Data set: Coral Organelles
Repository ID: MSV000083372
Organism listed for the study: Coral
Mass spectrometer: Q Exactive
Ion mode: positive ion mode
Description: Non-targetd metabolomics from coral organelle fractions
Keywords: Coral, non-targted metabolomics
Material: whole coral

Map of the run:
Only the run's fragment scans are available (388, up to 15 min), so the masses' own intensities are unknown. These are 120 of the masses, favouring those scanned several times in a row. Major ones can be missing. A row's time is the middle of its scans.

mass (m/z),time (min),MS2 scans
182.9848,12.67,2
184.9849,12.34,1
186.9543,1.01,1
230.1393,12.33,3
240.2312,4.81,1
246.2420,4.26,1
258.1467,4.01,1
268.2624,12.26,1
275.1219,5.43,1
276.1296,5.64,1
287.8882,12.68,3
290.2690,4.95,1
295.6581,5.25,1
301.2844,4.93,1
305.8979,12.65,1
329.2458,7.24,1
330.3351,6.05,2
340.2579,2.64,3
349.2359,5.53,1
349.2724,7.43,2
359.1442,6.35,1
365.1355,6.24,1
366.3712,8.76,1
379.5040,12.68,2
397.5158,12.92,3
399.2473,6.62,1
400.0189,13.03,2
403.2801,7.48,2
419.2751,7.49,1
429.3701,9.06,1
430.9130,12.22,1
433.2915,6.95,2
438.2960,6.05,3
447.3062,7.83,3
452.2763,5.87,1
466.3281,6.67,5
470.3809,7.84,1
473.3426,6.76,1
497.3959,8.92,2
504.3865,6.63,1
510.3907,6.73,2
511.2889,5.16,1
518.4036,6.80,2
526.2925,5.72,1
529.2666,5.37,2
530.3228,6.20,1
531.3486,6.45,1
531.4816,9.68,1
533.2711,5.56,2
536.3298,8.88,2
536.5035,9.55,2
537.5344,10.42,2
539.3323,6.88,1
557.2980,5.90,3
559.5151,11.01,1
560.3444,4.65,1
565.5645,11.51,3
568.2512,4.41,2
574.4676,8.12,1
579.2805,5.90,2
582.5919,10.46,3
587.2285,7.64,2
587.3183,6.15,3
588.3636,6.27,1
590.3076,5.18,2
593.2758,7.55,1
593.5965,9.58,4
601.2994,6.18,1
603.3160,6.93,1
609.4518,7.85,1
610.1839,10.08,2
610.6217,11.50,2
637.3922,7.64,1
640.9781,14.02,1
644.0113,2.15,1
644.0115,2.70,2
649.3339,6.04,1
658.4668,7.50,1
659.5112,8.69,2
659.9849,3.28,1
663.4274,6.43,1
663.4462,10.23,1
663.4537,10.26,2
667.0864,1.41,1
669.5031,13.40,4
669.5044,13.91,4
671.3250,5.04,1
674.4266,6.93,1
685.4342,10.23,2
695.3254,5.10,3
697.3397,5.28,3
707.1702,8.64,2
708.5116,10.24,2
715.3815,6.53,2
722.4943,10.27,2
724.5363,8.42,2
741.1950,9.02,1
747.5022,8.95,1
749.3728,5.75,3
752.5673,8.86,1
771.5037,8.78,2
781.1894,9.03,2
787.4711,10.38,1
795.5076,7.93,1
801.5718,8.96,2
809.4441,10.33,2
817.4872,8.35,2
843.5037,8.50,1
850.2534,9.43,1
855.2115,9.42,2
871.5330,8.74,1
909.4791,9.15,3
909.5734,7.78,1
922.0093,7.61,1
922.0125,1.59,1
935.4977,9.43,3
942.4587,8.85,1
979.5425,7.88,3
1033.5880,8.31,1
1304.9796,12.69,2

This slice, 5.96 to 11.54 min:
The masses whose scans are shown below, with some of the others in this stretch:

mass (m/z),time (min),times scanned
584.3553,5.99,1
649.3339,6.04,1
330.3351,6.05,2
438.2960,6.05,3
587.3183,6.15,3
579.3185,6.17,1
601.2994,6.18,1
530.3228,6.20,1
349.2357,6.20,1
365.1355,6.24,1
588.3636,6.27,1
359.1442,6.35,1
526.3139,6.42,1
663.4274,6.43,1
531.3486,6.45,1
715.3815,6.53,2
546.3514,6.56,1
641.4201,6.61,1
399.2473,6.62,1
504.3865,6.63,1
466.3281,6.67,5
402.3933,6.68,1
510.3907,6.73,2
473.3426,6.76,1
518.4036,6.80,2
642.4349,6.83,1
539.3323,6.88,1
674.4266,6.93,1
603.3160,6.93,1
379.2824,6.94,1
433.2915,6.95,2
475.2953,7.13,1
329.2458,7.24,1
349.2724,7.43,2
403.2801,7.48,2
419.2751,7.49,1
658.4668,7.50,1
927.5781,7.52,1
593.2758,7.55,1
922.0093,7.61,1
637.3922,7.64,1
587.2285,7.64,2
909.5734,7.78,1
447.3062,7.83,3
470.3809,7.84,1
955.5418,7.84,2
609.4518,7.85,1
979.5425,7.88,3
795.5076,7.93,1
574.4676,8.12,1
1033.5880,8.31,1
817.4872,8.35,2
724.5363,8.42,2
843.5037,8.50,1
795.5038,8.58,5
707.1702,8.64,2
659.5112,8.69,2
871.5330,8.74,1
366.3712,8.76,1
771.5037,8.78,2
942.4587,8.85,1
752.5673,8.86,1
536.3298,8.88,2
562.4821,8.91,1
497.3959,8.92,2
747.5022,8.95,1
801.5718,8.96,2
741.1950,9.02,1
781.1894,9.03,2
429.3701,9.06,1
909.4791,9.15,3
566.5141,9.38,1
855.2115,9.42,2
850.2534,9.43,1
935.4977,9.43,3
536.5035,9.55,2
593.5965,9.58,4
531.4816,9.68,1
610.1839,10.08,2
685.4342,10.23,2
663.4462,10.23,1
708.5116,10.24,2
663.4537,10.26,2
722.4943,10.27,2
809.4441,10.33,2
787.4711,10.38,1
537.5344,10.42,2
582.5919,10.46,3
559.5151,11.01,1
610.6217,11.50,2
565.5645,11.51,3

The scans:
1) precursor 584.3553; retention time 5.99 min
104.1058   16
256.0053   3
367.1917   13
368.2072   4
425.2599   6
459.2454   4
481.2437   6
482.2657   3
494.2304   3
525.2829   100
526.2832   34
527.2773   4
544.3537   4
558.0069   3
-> [M+Na]+ of C32H51NO7; a weak lead is LDGCC 22:6, CCC=CCC=CCC=CCC=CCC=CCC=CCCC(=O)OCC(O)COC(OCC[N+](C)(C)C)C(=O)[O-] or something close to it. Another ion of the same compound would help confirm this. (p = 0.61).
Fragment ions:
525.2829 C29H42NaO7+ loss of C3H9N
368.2072 C19H30NO6+

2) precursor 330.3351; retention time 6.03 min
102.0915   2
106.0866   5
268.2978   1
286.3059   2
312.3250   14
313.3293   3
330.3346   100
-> Mass differences fit H2O to 312.3250. Small ions: 106.0866 C4H12NO2+, 102.0915 C5H12NO+.

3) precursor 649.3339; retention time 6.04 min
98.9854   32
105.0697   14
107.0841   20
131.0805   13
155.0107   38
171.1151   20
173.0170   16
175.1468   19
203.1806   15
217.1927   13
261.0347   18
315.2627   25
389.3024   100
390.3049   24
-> Small ions: 105.0697 C8H9+.

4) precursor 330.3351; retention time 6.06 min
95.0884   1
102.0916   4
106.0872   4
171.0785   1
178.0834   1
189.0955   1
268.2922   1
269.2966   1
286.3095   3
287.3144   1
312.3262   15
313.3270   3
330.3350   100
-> Ion formula C20H44NO2+; adduct and structure open. (p = 1.00). Class: Fatty Acyls.
Fragment ions:
330.3350 precursor
312.3262 C20H42NO+ loss of H2O
286.3095 C18H40NO+ loss of C2H4O

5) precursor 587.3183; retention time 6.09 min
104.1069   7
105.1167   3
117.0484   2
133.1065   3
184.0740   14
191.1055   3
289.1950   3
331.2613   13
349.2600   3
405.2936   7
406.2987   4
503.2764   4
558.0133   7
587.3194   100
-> Small ions: 104.1069 C5H14NO+. Commonly read as 104.1069 (choline), though other structures fit.

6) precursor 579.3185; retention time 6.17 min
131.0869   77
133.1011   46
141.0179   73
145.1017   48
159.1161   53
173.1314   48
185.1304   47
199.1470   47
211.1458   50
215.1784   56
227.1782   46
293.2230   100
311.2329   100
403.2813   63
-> Best ion formula, uncertain: C31H47O10+. This scan alone may not settle the call.

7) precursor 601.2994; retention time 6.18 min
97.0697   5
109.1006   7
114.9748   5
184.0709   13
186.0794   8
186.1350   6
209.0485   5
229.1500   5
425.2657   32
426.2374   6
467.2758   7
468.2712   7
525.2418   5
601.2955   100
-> Mass differences fit C6H8O6 to 425.2657. Small ions: 109.1006 C8H13+.

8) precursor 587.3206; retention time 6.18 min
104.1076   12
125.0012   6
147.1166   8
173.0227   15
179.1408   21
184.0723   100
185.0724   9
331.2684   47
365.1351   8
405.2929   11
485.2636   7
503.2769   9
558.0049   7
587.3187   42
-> Small ions: 147.1166 C11H15+, 104.1076 C5H14NO+.

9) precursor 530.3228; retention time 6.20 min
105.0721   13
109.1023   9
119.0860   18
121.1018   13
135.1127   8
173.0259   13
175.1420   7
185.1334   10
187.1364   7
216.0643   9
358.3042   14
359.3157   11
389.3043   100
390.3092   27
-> Fragments are those of a lysophosphatidylethanolamine. Mass fits LPE 22:4, C27H48NO7P, as [M+H]+. Double-bond position and branching are not determined.
Fragment ions:
389.3043 C25H41O3+
359.3157 C21H43O4+
216.0643 C5H15NO6P+
185.1334 C14H17+
121.1018 C9H13+
119.0860 C9H11+

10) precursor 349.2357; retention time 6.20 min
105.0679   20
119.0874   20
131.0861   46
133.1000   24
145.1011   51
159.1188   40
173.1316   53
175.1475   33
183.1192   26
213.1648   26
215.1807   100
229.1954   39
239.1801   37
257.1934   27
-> Small ions: 145.1011 C11H13+, 131.0861 C10H11+.

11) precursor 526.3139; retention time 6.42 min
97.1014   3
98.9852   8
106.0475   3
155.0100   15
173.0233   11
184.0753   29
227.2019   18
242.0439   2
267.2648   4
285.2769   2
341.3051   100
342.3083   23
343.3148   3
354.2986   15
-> A weak lead: LPS 18:0, C24H48NO9P, [M+H]+. (p = 0.56).
Fragment ions:
341.3051 C21H41O3+
184.0753 C12H10NO+
155.0100 C3H8O5P+
98.9852 H4O4P+

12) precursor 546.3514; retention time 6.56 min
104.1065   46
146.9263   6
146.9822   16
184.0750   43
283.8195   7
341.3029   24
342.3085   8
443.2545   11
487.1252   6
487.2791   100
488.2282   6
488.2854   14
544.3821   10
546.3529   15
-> A weak lead: LPC 18:0, C26H54NO7P, [M+Na]+. (p = 0.51).
Fragment ions:
546.3529 precursor
487.2791 C23H45NaO7P+ loss of C3H9N
443.2545 C21H41NaO6P+
184.0750 C12H10NO+
146.9822 C2H5NaO4P+
104.1065 C5H14NO+

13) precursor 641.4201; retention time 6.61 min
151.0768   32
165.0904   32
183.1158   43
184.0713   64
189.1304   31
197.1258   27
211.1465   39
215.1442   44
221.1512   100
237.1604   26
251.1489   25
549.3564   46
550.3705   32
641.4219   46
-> Unknown.

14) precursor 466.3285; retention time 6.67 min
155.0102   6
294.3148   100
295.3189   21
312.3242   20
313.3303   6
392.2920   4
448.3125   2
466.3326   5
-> C23H49NO6P+; most likely C23H48NO6P as [M+H]+. No structure assigned. (p = 0.98).
Fragment ions:
466.3326 precursor
392.2920 C20H43NO4P+ loss of C3H6O2
294.3148 C20H40N+
155.0102 C3H8O5P+
Ranked candidates for C23H48NO6P [M+H]+:
CCCCCCCCC=CCCCCCCCCNCCOP(=O)(O)OCC(O)CO (in silico), p=0.09
other, p=0.91

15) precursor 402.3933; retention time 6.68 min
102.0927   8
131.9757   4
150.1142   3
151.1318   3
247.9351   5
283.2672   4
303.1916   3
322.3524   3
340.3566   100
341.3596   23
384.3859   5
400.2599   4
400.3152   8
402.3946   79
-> Formula candidates: C24H52NO3+ 0.22.

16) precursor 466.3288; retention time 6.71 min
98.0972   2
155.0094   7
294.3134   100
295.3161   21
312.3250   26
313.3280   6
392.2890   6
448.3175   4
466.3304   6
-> Best ion formula, uncertain: C23H49NO6P+. This scan alone may not settle the call.

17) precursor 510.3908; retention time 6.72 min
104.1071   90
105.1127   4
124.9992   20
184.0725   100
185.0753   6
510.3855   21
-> LPC O-18:0, C26H56NO6P, [M+H]+ (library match).
Fragment ions:
184.0725 C5H15NO4P+
124.9992 C2H6O4P+
104.1071 C5H14NO+

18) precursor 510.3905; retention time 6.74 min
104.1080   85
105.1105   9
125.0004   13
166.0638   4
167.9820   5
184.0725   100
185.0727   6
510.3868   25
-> Ion formula C26H57NO6P+; adduct and structure open. (p = 0.96). Class: Glycerophospholipids. This scan alone may not settle the call.
Fragment ions:
510.3868 precursor
184.0725 C5H15NO4P+
125.0004 C2H6O4P+
104.1080 C5H14NO+

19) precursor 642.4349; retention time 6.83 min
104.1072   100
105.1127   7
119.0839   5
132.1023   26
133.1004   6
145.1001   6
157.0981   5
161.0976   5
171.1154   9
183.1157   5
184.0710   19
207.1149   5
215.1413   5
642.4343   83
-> Best ion formula, uncertain: C36H61NNaO7+. (p = 0.58).
Fragment ions:
642.4343 precursor
215.1413 C13H20NaO+
133.1004 C10H13+
132.1023 C6H14NO2+
104.1072 C5H14NO+
Ranked candidates for C36H61NO7 [M+Na]+:
CCC=CCC=CCC=CCC=CCC=CCCCCCCCCCC(=O)OCC(O)COC(OCC[N+](C)(C)C)C(=O)[O-], p=0.20
other, p=0.80

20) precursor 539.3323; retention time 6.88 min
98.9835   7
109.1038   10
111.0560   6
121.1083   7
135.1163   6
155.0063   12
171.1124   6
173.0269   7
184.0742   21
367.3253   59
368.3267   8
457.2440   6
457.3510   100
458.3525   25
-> Best ion formula, uncertain: C26H52O9P+. This scan alone may not settle the call.

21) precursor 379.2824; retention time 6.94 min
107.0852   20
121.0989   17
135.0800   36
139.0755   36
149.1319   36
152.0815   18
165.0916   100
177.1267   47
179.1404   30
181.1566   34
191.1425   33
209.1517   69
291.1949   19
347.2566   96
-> Ion formula C23H39O4+; adduct and structure open. (p = 0.91).
Fragment ions:
291.1949 C18H27O3+ loss of C5H12O
191.1425 C13H19O+
177.1267 C12H17O+
165.0916 C10H13O2+
149.1319 C11H17+
139.0755 C8H11O2+
135.0800 C9H11O+
107.0852 C8H11+

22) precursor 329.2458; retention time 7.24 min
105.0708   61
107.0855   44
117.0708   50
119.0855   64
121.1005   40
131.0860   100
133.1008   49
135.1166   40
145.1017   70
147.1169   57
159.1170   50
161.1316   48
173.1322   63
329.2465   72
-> Ion formula C22H33O2+; adduct and structure open. (p = 1.00).
Fragment ions:
329.2465 precursor
173.1322 C13H17+
161.1316 C12H17+
159.1170 C12H15+
147.1169 C11H15+
145.1017 C11H13+
135.1166 C10H15+
133.1008 C10H13+
131.0860 C10H11+
121.1005 C9H13+
119.0855 C9H11+
117.0708 C9H9+
107.0855 C8H11+
105.0708 C8H9+

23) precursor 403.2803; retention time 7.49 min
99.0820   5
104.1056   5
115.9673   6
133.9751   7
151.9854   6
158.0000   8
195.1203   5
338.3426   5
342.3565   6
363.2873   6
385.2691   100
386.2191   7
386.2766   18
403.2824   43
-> Best ion formula, uncertain: C20H39N2O6+. (p = 0.52).
Fragment ions:
403.2824 precursor
385.2691 C20H37N2O5+ loss of H2O
Ranked candidates for C20H38N2O6 [M+H]+:
Broussonetine I, CC(=O)N1CCCCC1C(O)C(O)CCCCCCC1NC(CO)C(O)C1O, p=0.20
CC(=O)N1C(CO)C(O)C(O)C1CCCCCCC(O)C(O)C1CCCCN1, p=0.09
other, p=0.71

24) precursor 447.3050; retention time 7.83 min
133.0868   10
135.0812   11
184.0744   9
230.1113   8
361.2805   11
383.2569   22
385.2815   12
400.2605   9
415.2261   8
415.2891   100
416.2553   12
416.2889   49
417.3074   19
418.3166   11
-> Small ions: 135.0812 C9H11O+.

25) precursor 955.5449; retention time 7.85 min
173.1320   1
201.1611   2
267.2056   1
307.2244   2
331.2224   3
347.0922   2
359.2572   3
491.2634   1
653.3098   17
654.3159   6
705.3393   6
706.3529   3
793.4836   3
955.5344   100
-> Small ions: 173.1320 C13H17+.

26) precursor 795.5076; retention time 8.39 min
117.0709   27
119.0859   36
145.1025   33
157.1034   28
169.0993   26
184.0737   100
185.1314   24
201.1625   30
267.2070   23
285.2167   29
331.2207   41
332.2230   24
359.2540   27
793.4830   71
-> Small ions: 119.0859 C9H11+.

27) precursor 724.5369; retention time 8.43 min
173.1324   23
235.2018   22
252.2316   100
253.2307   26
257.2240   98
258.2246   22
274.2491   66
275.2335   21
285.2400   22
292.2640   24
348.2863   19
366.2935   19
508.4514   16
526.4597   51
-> Best ion formula, uncertain: C41H74NO9+. This scan alone may not settle the call.

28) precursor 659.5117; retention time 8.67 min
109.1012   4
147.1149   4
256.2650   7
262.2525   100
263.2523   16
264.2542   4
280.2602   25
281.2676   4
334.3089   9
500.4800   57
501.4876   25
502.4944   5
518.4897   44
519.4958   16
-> Ion formula C36H72N2O6P+; adduct and structure open. This scan alone may not settle the call.

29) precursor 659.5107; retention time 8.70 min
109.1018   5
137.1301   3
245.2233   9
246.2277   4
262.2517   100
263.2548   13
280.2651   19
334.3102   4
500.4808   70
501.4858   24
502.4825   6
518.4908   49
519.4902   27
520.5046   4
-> Ion formula C36H72N2O6P+; adduct and structure open.

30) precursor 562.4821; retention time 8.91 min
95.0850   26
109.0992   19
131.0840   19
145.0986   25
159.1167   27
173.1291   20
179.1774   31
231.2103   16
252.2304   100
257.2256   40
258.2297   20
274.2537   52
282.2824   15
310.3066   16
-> Best ion formula, uncertain: C35H64NO4+. This scan alone may not settle the call.

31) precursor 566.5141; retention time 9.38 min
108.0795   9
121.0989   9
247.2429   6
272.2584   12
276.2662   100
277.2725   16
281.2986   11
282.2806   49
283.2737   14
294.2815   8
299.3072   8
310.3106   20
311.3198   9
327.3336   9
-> Best ion formula, uncertain: C35H68NO4+.

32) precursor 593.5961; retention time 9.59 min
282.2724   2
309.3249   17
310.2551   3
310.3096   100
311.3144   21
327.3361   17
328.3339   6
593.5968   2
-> Best ion formula, uncertain: C38H77N2O2+. This scan alone may not settle the call. (p = 0.67).
Fragment ions:
593.5968 precursor
327.3361 C20H43N2O+
310.3096 C20H40NO+
Ranked candidates for C38H76N2O2 [M+H]+:
CCCCCCCCCCCCCCCCCC(=O)NCCNC(=O)CCCCCCCCCCCCCCCCC, p=0.32
CC(C)CCCCCCCCCCCCCCC(=O)NCCNC(=O)CCCCCCCCCCCCCCC(C)C, p=0.03
other, p=0.65

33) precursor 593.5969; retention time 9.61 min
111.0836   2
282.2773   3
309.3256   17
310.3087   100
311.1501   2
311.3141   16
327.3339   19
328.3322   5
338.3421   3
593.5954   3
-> Best ion formula, uncertain: C38H77N2O2+. This scan alone may not settle the call.

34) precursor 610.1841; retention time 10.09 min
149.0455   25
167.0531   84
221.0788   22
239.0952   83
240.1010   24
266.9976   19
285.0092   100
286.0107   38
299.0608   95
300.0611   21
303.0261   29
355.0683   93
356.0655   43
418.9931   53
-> Likely siloxane background ion. (p = 0.95)

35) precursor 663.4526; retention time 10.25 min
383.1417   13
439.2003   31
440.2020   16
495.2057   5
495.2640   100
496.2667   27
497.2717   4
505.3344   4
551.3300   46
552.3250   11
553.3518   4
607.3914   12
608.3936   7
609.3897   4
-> [M+H]+ of Tris(2,4-di-tert-butylphenyl)phosphate (C42H63O4P); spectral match. CC(C)(C)c1ccc(OP(=O)(Oc2ccc(C(C)(C)C)cc2C(C)(C)C)Oc2ccc(C(C)(C)C)cc2C(C)(C)C)c(C(C)(C)C)c1.
Fragment ions:
607.3914 C38H56O4P+ loss of C4H8
551.3300 C34H48O4P+
383.1417 C22H24O4P+

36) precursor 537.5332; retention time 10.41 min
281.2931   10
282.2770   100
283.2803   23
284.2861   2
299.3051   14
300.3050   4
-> Best ion formula, uncertain: C34H69N2O2+. This scan alone may not settle the call.

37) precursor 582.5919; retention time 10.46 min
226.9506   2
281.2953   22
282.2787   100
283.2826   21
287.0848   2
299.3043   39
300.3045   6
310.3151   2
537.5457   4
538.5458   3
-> [M+NH4]+ of C36H72N2O2; a weak lead is N-[2-(hexadecanoylamino)ethyl]octadecanamide, CCCCCCCCCCCCCCCCCC(=O)NCCNC(=O)CCCCCCCCCCCCCCC or something close to it. This scan alone may not settle the call. (p = 0.67).
Fragment ions:
282.2787 C18H36NO+
281.2953 C18H37N2+

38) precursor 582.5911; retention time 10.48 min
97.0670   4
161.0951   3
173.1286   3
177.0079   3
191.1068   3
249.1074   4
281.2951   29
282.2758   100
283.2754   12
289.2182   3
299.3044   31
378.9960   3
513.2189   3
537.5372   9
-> Best ion formula, uncertain: C36H76N3O2+. Some main peaks are unassigned, so the spectrum may be mixed.

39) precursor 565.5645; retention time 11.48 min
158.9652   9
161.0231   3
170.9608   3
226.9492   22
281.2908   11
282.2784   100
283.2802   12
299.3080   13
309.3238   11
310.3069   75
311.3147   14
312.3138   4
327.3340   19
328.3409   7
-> Ion formula C36H73N2O2+; adduct and structure open. This scan alone may not settle the call.

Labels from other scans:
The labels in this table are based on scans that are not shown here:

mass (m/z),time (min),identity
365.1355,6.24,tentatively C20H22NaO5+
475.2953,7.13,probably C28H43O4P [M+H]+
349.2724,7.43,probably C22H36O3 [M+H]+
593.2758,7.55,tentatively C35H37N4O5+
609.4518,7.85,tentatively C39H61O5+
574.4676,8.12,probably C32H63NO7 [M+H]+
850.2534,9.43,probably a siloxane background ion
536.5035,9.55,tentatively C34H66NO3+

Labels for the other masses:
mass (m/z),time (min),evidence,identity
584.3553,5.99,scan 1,"tentatively LDGCC 22:6 or an isomer, C32H51NO7 [M+Na]+"
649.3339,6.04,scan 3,not assigned
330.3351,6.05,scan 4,C20H44NO2+
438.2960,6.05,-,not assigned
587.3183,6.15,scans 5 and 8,not assigned
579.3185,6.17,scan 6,tentatively C31H47O10+
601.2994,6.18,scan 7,not assigned
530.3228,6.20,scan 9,"LPE 22:4, C27H48NO7P [M+H]+"
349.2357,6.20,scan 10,not assigned
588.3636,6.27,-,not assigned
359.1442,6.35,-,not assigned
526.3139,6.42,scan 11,"tentatively LPS 18:0, C24H48NO9P [M+H]+"
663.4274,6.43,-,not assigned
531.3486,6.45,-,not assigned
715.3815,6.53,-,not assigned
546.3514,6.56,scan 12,"tentatively LPC 18:0, C26H54NO7P [M+Na]+"
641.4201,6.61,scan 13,not assigned
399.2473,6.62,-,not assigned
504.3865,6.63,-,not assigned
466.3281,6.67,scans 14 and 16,probably C23H48NO6P [M+H]+
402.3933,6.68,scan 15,not assigned
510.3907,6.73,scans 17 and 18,"putatively LPC O-18:0, C26H56NO6P [M+H]+"
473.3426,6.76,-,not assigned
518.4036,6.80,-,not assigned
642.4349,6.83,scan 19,tentatively C36H61NNaO7+
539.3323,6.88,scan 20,tentatively C26H52O9P+
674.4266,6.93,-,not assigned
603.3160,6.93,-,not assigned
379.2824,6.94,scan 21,C23H39O4+
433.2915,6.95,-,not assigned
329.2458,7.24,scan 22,C22H33O2+
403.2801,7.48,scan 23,tentatively C20H39N2O6+
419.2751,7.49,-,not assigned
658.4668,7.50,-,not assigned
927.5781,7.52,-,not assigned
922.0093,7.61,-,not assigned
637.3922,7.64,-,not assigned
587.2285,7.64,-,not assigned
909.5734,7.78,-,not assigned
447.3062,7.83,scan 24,not assigned
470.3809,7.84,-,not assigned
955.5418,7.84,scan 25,not assigned
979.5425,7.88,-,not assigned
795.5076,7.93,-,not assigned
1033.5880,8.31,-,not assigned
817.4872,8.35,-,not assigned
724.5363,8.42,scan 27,tentatively C41H74NO9+
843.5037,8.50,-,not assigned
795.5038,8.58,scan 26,not assigned
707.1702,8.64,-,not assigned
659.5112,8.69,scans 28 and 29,probably C36H72N2O6P+
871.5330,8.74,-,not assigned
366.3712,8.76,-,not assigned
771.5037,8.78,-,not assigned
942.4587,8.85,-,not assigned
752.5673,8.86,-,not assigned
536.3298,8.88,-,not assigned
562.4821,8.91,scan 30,tentatively C35H64NO4+
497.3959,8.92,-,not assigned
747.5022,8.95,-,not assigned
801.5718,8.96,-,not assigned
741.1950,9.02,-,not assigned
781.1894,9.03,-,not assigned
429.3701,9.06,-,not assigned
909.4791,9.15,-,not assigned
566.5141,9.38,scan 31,tentatively C35H68NO4+
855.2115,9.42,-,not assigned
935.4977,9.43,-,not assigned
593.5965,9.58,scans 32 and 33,tentatively C38H77N2O2+
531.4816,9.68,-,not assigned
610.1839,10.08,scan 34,probably a siloxane background ion
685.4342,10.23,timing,"probably [M+Na]+ of the molecule that gives 663.4537 (putatively Tris(2,4-di-tert-butylphenyl)phosphate), usually a lab contaminant"
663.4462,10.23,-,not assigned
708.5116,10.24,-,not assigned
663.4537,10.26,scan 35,"putatively Tris(2,4-di-tert-butylphenyl)phosphate, C42H63O4P [M+H]+, usually a lab contaminant"
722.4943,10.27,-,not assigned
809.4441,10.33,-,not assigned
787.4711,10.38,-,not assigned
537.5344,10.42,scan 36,tentatively C34H69N2O2+
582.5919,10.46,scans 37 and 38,"tentatively N-[2-(hexadecanoylamino)ethyl]octadecanamide or an isomer, C36H72N2O2 [M+NH4]+, usually a lab contaminant"
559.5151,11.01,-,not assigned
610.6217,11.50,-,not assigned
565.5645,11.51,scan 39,probably C36H73N2O2+

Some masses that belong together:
- At 10.26 min, 2 masses probably come from one molecule, putatively Tris(2,4-di-tert-butylphenyl)phosphate (C42H63O4P), usually a lab contaminant: 663.4537 [M+H]+ and 685.4342 [M+Na]+.